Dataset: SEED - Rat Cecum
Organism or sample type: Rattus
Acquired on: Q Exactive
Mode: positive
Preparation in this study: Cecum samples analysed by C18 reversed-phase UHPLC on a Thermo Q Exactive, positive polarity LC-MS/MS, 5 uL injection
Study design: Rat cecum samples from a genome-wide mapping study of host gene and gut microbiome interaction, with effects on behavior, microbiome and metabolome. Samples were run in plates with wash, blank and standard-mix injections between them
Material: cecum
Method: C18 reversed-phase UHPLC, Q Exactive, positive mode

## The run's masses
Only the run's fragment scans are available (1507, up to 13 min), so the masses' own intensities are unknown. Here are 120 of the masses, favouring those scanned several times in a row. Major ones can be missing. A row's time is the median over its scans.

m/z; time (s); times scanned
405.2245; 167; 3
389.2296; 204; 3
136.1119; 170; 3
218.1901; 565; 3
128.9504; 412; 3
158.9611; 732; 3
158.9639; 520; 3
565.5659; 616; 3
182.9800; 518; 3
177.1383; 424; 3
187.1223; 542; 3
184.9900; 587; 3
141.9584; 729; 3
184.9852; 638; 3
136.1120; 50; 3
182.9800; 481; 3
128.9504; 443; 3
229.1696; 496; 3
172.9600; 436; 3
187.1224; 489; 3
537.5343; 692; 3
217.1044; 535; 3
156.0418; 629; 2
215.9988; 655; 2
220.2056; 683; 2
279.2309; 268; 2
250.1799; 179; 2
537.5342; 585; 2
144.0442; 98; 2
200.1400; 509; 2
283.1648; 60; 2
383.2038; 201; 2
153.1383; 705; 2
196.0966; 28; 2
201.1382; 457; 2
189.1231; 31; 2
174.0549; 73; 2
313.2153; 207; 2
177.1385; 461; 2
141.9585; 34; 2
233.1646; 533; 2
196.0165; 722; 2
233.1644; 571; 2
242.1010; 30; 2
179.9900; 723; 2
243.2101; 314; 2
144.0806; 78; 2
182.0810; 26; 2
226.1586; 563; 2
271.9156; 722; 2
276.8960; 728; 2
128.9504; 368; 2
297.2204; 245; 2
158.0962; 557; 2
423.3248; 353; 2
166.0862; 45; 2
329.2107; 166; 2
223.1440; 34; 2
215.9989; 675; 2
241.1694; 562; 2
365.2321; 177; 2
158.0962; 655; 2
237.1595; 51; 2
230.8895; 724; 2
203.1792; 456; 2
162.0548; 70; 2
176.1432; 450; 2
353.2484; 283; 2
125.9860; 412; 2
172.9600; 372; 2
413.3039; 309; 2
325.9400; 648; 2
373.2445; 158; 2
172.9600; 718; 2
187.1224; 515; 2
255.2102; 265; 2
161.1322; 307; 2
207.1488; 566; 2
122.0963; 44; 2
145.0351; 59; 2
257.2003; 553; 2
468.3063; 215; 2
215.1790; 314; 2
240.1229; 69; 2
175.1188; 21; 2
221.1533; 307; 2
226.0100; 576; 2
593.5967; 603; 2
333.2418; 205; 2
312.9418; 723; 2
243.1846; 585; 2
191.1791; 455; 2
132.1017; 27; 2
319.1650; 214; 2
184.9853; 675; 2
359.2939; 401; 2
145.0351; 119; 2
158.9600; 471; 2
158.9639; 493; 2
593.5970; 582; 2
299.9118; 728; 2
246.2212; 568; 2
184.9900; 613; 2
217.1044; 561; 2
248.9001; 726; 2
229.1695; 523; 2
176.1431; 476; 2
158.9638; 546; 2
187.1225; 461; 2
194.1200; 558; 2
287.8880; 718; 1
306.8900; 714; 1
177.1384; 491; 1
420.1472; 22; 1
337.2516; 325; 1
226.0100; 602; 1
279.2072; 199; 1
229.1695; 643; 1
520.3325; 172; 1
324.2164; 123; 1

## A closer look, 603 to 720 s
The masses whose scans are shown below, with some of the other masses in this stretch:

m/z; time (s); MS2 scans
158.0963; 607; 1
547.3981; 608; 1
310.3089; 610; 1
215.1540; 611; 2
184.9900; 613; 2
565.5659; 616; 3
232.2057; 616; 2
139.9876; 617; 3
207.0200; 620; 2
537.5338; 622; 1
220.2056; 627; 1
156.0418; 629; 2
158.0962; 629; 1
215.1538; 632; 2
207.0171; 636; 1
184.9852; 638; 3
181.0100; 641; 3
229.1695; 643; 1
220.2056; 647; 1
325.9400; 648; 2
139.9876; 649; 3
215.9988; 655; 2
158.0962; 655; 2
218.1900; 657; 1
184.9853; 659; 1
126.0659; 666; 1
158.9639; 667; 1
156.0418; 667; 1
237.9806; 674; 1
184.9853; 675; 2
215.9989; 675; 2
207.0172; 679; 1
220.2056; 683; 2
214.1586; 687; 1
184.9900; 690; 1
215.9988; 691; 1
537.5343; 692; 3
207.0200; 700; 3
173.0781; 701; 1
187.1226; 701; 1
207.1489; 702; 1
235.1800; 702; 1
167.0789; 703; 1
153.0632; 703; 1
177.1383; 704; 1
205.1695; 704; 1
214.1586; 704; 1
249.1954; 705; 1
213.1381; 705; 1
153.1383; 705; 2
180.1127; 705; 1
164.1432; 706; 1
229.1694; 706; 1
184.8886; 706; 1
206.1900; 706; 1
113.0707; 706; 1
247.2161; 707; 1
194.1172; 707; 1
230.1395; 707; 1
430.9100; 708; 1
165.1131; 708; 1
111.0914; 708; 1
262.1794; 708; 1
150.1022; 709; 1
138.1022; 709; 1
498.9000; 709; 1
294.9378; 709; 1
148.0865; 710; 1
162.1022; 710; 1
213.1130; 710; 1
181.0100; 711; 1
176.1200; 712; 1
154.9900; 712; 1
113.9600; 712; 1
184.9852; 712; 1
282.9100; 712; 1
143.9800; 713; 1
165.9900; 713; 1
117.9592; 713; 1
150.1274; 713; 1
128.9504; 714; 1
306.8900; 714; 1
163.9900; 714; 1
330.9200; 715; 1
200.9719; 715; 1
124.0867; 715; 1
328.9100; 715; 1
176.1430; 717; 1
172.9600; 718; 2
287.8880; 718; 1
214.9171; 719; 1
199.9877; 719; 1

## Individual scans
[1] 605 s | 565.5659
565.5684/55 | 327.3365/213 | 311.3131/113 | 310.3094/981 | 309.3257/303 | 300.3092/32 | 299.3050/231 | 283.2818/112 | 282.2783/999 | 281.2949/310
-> Likely N-[2-(hexadecanoylamino)ethyl]octadecanamide, CCCCCCCCCCCCCCCCCC(=O)NCCNC(=O)CCCCCCCCCCCCCCC or a close isomer (C36H72N2O2, [M+H]+). Confidence 0.73. Likely class: Fatty Acyls.
Peaks: m/z 565.5684 C36H73N2O2+ precursor; m/z 327.3365 C20H43N2O+; m/z 310.3094 C20H40NO+; m/z 309.3257 C20H41N2+; m/z 299.3050 C18H39N2O+; m/z 282.2783 C18H36NO+; m/z 281.2949 C18H37N2+

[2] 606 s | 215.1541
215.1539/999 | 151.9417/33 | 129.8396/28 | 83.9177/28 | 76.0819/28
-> Ion formula probably C14H19N2+. This scan alone may not settle the call.

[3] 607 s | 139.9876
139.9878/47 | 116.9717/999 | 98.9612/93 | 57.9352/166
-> Likely inorganic or metal-containing ion. Confidence 0.80.

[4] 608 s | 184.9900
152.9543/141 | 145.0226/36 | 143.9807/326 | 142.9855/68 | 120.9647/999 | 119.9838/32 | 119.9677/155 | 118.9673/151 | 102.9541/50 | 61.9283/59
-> Likely inorganic or metal-containing ion. Confidence 0.80.

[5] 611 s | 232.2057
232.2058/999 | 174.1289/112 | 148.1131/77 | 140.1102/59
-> The ion is C16H26N+. This scan alone may not settle the call.

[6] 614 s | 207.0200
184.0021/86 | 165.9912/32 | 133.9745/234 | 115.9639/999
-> Likely inorganic or metal-containing ion. This scan alone may not settle the call. Confidence 0.78.

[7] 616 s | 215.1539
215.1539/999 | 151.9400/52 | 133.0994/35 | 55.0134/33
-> Ion formula probably C14H19N2+. This scan alone may not settle the call.

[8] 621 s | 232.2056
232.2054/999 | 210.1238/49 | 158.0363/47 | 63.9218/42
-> Ion formula probably C16H26N+. This scan alone may not settle the call.

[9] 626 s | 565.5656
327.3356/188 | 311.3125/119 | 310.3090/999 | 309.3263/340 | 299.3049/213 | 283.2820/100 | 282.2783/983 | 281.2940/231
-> Likely N-[2-(hexadecanoylamino)ethyl]octadecanamide, CCCCCCCCCCCCCCCCCC(=O)NCCNC(=O)CCCCCCCCCCCCCCC or a close isomer (C36H72N2O2, [M+H]+). Confidence 0.73. Likely class: Fatty Acyls.
Peaks: m/z 327.3356 C20H43N2O+; m/z 310.3090 C20H40NO+; m/z 309.3263 C20H41N2+; m/z 299.3049 C18H39N2O+; m/z 282.2783 C18H36NO+; m/z 281.2940 C18H37N2+

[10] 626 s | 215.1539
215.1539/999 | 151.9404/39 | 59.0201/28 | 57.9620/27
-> Ion formula probably C14H19N2+. This scan alone may not settle the call.

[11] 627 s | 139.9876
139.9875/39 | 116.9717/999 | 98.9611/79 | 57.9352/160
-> Likely inorganic or metal-containing ion. Confidence 0.80.

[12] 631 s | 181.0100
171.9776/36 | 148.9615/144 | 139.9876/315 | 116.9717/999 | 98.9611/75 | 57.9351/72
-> Likely inorganic or metal-containing ion. Confidence 0.80.

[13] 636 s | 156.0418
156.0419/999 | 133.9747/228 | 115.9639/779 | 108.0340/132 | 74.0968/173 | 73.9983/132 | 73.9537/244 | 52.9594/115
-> Likely inorganic or metal-containing ion. This scan alone may not settle the call. Confidence 0.78.

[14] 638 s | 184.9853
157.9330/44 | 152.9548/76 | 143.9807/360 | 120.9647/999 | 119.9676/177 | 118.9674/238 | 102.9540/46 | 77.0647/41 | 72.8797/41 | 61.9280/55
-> Likely inorganic or metal-containing ion. Confidence 0.80.

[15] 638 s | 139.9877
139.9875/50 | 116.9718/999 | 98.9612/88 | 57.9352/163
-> Likely inorganic or metal-containing ion. Confidence 0.80.

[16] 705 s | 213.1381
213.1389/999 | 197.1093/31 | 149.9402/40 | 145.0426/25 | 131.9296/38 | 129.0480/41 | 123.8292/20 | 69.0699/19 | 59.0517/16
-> Ion formula probably C14H17N2+. Another ion of the same compound would help confirm this.

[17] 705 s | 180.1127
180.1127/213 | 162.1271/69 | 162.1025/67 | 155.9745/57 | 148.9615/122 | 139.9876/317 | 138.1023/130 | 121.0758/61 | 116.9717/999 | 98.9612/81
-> Ion formula probably C9H14N3O+. This scan alone may not settle the call. Some main peaks are unassigned, so the spectrum may be mixed.

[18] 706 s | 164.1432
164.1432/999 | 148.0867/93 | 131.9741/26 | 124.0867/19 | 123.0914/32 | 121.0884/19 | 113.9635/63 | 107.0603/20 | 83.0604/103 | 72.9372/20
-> Ion formula probably C11H18N+.

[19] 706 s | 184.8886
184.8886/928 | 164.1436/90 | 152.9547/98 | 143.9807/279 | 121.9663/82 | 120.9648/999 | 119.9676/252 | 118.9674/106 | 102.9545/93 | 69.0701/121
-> Likely inorganic or metal-containing ion. Confidence 0.80.

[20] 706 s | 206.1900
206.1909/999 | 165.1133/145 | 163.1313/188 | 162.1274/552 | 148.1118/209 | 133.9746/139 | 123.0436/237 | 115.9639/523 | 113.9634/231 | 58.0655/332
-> Ion formula probably C14H24N+.

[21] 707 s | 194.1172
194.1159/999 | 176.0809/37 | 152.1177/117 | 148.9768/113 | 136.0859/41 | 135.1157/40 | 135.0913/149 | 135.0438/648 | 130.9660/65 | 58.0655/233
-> C11H16NO2+; most likely C11H15NO2 as [M+H]+. No structure assigned. This scan alone may not settle the call. Confidence 0.76.
Peaks: m/z 194.1159 C11H16NO2+ precursor; m/z 135.1157 C10H15+; m/z 135.0438 C8H7O2+; m/z 58.0655 C3H8N+

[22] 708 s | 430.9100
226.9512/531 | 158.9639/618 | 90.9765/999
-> Likely salt cluster ion. Confidence 0.80.

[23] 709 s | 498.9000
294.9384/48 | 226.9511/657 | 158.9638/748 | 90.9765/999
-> Likely salt cluster ion. Confidence 0.96.

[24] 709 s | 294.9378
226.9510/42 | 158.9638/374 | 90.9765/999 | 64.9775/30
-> Likely salt cluster ion. Confidence 0.80.

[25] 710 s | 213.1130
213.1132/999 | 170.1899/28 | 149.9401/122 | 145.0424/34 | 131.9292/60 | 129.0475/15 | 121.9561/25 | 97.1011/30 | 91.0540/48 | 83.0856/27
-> Ion formula probably C12H13N4+. This scan alone may not settle the call.

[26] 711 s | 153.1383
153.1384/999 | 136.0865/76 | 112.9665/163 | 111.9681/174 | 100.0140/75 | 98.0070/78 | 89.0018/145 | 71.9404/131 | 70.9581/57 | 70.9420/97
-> The ion is C9H17N2+. This scan alone may not settle the call.

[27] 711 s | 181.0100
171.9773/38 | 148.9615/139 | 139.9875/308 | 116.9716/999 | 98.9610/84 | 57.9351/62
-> Likely inorganic or metal-containing ion. Confidence 0.80.

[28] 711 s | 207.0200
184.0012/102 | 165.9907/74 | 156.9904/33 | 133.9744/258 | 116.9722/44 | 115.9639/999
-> Likely inorganic or metal-containing ion. This scan alone may not settle the call. Confidence 0.78.

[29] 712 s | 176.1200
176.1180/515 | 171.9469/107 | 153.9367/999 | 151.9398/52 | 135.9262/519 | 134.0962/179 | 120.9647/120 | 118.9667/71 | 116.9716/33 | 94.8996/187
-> Likely inorganic or metal-containing ion. Confidence 0.80.

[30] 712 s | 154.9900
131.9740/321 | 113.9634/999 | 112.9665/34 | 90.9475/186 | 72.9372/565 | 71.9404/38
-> Likely inorganic or metal-containing ion. Confidence 0.80.

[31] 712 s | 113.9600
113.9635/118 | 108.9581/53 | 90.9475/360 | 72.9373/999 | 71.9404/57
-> Likely inorganic or metal-containing ion. Confidence 0.80.

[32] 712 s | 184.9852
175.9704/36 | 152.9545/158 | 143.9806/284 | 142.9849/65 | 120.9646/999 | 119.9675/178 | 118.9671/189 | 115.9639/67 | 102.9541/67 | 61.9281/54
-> Likely inorganic or metal-containing ion. Confidence 0.80.

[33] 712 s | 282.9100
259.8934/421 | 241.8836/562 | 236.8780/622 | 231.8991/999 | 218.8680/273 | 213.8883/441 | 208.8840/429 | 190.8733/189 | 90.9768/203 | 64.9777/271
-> Likely inorganic or metal-containing ion. Confidence 0.80.

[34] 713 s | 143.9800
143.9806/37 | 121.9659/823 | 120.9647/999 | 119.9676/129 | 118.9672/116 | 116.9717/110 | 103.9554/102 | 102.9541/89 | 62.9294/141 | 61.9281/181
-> Likely inorganic or metal-containing ion. Confidence 0.80.

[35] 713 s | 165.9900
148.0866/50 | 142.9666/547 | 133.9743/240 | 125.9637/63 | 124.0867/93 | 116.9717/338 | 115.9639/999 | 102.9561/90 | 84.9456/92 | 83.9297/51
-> Likely inorganic or metal-containing ion. Confidence 0.80.

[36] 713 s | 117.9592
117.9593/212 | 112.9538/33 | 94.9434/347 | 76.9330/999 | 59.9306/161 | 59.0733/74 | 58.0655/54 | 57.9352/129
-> Likely inorganic or metal-containing ion. Confidence 0.80.

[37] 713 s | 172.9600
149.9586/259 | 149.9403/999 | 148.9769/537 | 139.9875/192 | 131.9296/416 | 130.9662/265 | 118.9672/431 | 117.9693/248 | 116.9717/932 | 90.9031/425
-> Likely inorganic or metal-containing ion. Confidence 0.80.

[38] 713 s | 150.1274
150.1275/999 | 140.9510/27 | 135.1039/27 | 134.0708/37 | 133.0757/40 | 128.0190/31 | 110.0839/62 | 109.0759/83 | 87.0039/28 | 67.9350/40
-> Ion formula probably C10H16N+.

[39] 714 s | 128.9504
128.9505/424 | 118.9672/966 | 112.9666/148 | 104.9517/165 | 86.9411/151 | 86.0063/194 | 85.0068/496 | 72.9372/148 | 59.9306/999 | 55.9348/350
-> Likely inorganic or metal-containing ion. Confidence 0.80.

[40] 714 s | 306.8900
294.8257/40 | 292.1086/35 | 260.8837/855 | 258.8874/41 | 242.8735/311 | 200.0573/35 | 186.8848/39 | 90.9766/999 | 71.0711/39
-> Likely inorganic or metal-containing ion. Confidence 0.80.

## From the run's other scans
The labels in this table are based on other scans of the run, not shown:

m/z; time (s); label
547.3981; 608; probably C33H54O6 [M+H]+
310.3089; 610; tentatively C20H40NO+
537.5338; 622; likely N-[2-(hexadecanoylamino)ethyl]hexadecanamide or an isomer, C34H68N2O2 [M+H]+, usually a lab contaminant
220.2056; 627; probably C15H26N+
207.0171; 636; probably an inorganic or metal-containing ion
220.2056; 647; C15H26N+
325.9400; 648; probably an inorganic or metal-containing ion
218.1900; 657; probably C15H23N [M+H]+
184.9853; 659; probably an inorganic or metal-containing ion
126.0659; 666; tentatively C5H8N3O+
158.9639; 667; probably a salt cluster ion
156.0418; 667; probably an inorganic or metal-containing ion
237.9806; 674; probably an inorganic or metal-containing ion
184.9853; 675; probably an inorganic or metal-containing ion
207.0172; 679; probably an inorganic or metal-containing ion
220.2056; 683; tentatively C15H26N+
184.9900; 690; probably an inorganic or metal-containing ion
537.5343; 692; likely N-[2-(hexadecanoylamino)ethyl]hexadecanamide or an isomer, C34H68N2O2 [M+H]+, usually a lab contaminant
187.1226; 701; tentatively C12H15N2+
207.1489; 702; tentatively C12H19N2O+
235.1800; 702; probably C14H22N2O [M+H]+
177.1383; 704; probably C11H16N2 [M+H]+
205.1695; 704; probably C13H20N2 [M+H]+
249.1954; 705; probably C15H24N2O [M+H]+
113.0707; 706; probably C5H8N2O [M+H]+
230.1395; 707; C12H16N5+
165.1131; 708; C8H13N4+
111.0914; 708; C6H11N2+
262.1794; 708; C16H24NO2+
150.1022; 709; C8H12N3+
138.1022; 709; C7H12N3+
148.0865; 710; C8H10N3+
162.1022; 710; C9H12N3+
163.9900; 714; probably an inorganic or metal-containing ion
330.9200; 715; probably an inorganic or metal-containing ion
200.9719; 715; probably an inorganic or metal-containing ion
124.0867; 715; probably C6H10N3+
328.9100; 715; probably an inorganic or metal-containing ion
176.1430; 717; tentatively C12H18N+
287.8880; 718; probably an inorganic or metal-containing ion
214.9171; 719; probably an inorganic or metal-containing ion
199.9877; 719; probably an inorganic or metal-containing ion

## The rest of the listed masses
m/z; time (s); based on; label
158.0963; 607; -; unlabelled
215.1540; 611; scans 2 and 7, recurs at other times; tentatively C14H19N2+ (perhaps background, or a peak's tail)
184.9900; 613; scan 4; probably an inorganic or metal-containing ion
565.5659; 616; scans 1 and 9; likely N-[2-(hexadecanoylamino)ethyl]octadecanamide or an isomer, C36H72N2O2 [M+H]+, usually a lab contaminant
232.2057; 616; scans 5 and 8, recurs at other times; probably C16H26N+ (perhaps background, or a peak's tail)
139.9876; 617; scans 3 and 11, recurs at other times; probably an inorganic or metal-containing ion (perhaps background, or a peak's tail)
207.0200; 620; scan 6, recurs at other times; probably an inorganic or metal-containing ion (perhaps background, or a peak's tail)
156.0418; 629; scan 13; probably an inorganic or metal-containing ion
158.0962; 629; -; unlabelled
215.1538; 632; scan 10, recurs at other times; tentatively C14H19N2+ (perhaps background, or a peak's tail)
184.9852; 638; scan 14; probably an inorganic or metal-containing ion
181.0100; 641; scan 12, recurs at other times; probably an inorganic or metal-containing ion (perhaps background, or a peak's tail)
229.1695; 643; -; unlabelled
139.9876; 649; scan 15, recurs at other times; probably an inorganic or metal-containing ion (perhaps background, or a peak's tail)
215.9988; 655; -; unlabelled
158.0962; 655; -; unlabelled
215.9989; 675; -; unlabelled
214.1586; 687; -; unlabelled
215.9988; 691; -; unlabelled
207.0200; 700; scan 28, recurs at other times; probably an inorganic or metal-containing ion (perhaps background, or a peak's tail)
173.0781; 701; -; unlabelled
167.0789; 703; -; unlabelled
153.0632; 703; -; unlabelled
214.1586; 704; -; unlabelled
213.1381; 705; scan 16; tentatively C14H17N2+
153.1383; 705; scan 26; probably C9H17N2+
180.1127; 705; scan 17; tentatively C9H14N3O+ (the spectrum may be mixed)
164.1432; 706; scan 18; tentatively C11H18N+
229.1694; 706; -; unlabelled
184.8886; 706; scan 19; probably an inorganic or metal-containing ion
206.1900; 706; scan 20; tentatively C14H24N+
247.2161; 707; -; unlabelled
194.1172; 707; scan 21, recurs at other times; probably C11H15NO2 [M+H]+ (perhaps background, or a peak's tail)
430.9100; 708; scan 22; probably a salt cluster ion
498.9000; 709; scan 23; probably a salt cluster ion
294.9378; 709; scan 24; probably a salt cluster ion
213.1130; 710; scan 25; tentatively C12H13N4+
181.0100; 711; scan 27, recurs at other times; probably an inorganic or metal-containing ion (perhaps background, or a peak's tail)
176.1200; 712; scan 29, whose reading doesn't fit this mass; unlabelled
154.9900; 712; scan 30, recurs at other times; probably an inorganic or metal-containing ion (perhaps background, or a peak's tail)
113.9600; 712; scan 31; probably an inorganic or metal-containing ion
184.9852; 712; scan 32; probably an inorganic or metal-containing ion
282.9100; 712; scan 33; probably an inorganic or metal-containing ion
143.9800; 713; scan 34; probably an inorganic or metal-containing ion
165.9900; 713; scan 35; probably an inorganic or metal-containing ion
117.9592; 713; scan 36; probably an inorganic or metal-containing ion
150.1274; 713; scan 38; tentatively C10H16N+
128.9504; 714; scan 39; probably an inorganic or metal-containing ion
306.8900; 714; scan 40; probably an inorganic or metal-containing ion
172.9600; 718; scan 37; probably an inorganic or metal-containing ion